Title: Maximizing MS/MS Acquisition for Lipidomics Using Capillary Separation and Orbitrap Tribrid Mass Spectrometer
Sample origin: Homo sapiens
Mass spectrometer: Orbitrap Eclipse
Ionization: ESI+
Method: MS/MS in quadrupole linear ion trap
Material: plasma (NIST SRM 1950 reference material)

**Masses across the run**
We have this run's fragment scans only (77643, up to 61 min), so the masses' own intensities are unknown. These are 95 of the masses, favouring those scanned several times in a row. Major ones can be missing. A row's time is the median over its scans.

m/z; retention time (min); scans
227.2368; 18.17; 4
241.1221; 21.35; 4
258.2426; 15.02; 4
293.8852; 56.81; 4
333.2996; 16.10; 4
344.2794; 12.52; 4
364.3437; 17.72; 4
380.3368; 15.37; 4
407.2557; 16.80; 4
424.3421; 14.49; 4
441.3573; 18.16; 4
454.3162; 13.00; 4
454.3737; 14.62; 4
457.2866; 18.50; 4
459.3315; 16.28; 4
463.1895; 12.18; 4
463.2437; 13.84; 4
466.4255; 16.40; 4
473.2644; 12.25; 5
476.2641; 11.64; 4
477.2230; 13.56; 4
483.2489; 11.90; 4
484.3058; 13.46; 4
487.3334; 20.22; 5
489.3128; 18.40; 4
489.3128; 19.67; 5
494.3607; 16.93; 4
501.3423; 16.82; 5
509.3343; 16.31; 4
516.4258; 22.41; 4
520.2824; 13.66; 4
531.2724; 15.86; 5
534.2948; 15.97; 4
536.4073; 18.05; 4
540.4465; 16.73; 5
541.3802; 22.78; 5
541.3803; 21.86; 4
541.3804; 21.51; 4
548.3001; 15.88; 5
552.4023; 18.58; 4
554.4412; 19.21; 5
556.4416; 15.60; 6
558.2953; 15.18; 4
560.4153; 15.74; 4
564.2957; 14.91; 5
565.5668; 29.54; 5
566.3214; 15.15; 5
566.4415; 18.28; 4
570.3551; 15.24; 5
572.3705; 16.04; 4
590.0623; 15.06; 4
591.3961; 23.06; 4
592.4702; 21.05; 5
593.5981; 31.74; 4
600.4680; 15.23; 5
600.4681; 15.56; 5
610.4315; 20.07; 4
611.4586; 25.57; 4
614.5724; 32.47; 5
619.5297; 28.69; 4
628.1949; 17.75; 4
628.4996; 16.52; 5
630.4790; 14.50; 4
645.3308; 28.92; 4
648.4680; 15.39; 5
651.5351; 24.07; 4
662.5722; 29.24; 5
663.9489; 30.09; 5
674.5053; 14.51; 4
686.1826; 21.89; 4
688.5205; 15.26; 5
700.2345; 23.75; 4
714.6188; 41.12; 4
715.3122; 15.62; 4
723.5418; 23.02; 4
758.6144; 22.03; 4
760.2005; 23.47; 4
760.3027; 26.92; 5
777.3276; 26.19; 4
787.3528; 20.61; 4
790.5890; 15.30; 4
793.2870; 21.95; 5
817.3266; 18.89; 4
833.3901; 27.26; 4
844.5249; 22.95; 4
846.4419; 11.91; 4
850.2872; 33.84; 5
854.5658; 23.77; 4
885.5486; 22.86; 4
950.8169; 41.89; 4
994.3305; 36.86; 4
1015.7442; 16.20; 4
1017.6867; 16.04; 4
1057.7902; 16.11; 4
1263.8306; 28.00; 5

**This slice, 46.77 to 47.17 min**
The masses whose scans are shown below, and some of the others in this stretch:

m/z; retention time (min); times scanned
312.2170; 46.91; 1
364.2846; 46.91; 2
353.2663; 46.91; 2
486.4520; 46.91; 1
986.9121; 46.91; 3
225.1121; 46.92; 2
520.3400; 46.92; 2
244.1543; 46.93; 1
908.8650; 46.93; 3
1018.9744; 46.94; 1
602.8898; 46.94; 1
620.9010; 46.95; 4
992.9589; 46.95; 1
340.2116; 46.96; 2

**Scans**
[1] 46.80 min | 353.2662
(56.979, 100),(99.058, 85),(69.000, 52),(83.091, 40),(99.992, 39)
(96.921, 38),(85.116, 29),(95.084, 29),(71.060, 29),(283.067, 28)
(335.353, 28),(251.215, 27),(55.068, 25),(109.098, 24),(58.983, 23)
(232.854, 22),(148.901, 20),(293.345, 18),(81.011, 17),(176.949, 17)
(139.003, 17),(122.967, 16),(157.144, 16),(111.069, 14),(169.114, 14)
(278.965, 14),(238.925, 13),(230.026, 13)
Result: No confident formula. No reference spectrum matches.

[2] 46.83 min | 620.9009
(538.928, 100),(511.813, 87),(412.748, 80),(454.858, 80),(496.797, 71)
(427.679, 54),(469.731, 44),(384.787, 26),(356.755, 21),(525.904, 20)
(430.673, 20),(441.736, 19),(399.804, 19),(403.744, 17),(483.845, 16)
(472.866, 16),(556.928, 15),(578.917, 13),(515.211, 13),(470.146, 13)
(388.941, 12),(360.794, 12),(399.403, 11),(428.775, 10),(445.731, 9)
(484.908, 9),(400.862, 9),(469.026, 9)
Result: Reads as inorganic or metal-containing ion. Confidence 0.65.

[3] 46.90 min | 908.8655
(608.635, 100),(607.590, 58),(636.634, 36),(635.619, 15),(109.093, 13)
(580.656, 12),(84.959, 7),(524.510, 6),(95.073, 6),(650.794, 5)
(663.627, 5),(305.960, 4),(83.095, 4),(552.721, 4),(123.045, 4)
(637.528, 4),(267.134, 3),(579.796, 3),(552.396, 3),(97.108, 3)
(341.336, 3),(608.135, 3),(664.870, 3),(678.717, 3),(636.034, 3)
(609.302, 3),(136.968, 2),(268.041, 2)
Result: Tentative composition C57H114NO6+.

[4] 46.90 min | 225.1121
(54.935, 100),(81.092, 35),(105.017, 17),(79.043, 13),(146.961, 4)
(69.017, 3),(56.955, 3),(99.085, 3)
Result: Ion formula C12H17O4+; adduct and structure open. A better scan would help confirm this. Some main peaks are unassigned, so the spectrum may be mixed.

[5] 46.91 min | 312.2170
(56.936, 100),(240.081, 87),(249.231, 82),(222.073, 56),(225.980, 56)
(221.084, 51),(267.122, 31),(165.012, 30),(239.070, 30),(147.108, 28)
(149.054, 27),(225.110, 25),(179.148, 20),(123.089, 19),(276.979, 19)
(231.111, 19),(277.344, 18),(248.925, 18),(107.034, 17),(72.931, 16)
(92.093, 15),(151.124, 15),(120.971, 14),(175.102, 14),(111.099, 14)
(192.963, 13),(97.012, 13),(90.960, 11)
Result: Tentative composition C17H30NO4+. Some main peaks are unassigned, so the spectrum may be mixed.

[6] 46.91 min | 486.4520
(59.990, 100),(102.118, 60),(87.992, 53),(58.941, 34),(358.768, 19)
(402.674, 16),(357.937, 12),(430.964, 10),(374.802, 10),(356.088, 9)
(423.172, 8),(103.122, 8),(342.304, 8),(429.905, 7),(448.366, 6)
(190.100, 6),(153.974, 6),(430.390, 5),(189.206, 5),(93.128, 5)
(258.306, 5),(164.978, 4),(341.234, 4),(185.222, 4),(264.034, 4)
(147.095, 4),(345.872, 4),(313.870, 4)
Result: Tentative composition C29H60NO4+. A better scan would help confirm this. Some main peaks are unassigned, so the spectrum may be mixed.

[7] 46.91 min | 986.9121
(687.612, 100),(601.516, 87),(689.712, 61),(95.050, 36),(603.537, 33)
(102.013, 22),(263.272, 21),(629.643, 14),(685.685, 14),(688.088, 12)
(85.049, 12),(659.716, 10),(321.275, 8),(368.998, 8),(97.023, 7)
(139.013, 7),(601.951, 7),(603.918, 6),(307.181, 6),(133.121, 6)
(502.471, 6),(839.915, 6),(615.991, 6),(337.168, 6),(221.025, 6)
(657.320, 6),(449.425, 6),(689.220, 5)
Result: Ion formula C63H120NO6+; adduct and structure open. Confidence 0.99. Likely class: Glycerolipids.

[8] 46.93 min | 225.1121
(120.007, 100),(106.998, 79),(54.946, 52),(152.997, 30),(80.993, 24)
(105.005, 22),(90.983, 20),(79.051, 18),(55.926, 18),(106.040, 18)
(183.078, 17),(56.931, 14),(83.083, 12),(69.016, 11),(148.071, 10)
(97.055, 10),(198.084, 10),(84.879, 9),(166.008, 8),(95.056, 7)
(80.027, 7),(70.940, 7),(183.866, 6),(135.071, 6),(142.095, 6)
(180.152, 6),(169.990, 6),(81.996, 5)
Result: Ion formula C12H17O4+; adduct and structure open. A better scan would help confirm this. Some main peaks are unassigned, so the spectrum may be mixed.

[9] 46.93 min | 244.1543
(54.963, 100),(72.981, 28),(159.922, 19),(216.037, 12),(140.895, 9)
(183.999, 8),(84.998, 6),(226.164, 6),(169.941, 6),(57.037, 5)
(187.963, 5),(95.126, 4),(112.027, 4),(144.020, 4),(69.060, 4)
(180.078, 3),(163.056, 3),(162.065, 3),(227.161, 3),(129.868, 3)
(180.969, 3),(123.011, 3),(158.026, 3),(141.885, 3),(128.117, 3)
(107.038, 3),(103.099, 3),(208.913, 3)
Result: Tentative composition C12H22NO4+. A better scan would help confirm this. Some main peaks are unassigned, so the spectrum may be mixed.

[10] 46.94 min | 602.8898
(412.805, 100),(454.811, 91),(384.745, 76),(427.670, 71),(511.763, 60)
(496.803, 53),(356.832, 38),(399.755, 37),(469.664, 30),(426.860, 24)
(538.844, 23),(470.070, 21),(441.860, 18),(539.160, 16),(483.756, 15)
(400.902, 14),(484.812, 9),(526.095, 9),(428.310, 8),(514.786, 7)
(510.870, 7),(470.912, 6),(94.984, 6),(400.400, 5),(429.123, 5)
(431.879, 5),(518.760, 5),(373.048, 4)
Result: Reads as inorganic or metal-containing ion. Confidence 0.65.

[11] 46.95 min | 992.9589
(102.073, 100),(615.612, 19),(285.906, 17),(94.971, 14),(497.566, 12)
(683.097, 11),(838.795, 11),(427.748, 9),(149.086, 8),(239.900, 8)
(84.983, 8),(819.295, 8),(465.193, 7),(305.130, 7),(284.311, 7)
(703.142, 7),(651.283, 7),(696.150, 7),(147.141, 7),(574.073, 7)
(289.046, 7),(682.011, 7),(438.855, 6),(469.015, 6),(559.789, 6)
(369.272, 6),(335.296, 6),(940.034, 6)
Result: Tentative composition C63H126NO6+. Some main peaks are unassigned, so the spectrum may be mixed.

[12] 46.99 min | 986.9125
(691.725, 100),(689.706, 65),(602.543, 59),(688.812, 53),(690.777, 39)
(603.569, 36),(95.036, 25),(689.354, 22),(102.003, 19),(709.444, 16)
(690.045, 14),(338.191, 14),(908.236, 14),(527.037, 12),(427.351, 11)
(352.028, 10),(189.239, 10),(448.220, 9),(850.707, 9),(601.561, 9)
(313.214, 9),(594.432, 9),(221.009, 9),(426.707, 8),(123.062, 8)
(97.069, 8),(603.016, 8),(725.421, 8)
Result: Tentative composition C63H120NO6+.

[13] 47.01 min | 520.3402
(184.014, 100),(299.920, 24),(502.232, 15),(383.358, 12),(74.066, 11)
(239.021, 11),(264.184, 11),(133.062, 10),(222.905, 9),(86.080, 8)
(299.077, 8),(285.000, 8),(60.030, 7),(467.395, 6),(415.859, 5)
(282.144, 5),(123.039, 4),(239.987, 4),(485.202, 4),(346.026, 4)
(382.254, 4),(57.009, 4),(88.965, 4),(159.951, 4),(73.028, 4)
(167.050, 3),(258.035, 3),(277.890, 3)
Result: Tentative composition C26H51NO7P+. A better scan would help confirm this.

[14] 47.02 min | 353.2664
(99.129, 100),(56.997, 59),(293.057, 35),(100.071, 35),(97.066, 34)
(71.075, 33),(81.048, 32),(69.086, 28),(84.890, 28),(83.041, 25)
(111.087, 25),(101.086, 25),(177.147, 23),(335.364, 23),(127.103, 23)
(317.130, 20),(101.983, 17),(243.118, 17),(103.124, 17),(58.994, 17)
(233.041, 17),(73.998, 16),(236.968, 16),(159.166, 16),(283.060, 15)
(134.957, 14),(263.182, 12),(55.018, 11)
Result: No confident formula. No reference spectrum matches.

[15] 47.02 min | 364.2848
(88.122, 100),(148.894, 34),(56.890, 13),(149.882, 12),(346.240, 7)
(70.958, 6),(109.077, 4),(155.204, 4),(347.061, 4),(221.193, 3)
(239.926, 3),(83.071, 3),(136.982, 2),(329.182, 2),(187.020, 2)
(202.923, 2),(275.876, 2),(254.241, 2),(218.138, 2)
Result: Tentative composition C22H38NO3+. A better scan would help confirm this. Some main peaks are unassigned, so the spectrum may be mixed.

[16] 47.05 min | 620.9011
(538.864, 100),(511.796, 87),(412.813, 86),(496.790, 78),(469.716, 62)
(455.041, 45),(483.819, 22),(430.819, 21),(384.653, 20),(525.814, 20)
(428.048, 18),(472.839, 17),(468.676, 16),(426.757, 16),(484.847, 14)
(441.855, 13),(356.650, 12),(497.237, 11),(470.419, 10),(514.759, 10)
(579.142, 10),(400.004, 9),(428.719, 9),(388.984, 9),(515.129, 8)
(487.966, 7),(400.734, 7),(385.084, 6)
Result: Reads as inorganic or metal-containing ion. Confidence 0.65.

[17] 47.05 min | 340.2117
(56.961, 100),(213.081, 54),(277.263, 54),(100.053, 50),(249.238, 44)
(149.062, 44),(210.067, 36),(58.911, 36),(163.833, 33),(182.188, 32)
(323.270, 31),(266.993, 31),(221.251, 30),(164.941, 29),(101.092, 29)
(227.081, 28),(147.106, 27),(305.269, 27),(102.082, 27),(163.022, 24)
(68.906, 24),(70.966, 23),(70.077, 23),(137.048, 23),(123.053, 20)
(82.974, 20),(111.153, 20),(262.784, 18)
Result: Tentative composition C18H30NO5+.

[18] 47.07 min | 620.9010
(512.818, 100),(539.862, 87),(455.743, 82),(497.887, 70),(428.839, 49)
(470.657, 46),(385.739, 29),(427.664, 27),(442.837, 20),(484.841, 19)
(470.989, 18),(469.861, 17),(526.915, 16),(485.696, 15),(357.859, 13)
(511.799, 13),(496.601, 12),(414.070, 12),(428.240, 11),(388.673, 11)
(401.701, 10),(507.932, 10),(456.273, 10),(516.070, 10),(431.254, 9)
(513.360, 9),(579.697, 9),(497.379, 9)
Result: Reads as inorganic or metal-containing ion. Confidence 0.65.

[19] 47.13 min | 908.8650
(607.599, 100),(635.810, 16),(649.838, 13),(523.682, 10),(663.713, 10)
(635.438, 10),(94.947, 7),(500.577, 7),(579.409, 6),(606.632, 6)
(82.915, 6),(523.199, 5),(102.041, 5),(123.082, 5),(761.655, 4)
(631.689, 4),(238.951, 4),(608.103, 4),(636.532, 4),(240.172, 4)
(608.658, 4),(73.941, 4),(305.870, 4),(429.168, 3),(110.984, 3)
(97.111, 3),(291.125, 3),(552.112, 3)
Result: Tentative composition C57H114NO6+.

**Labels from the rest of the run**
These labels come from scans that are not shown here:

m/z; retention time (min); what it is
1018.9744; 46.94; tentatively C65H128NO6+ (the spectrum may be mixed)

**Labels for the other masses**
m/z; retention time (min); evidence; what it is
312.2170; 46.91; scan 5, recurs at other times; tentatively C17H30NO4+ (the spectrum may be mixed) (perhaps background, or a peak's tail)
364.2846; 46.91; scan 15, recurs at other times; tentatively C22H38NO3+ (the spectrum may be mixed) (perhaps background, or a peak's tail)
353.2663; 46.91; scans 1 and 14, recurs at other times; unknown (perhaps background, or a peak's tail)
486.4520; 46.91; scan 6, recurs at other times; tentatively C29H60NO4+ (the spectrum may be mixed) (perhaps background, or a peak's tail)
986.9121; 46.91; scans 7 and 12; C63H120NO6+
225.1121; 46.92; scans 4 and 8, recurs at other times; probably C12H17O4+ (the spectrum may be mixed) (perhaps background, or a peak's tail)
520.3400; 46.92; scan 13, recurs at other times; tentatively C26H51NO7P+ (perhaps background, or a peak's tail)
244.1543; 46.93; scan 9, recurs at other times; tentatively C12H22NO4+ (the spectrum may be mixed) (perhaps background, or a peak's tail)
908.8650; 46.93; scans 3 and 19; tentatively C57H114NO6+
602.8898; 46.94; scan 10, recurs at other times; probably an inorganic or metal-containing ion (perhaps background, or a peak's tail)
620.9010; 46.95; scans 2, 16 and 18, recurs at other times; probably an inorganic or metal-containing ion (perhaps background, or a peak's tail)
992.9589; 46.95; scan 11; tentatively C63H126NO6+ (the spectrum may be mixed)
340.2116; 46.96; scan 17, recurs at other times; tentatively C18H30NO5+ (perhaps background, or a peak's tail)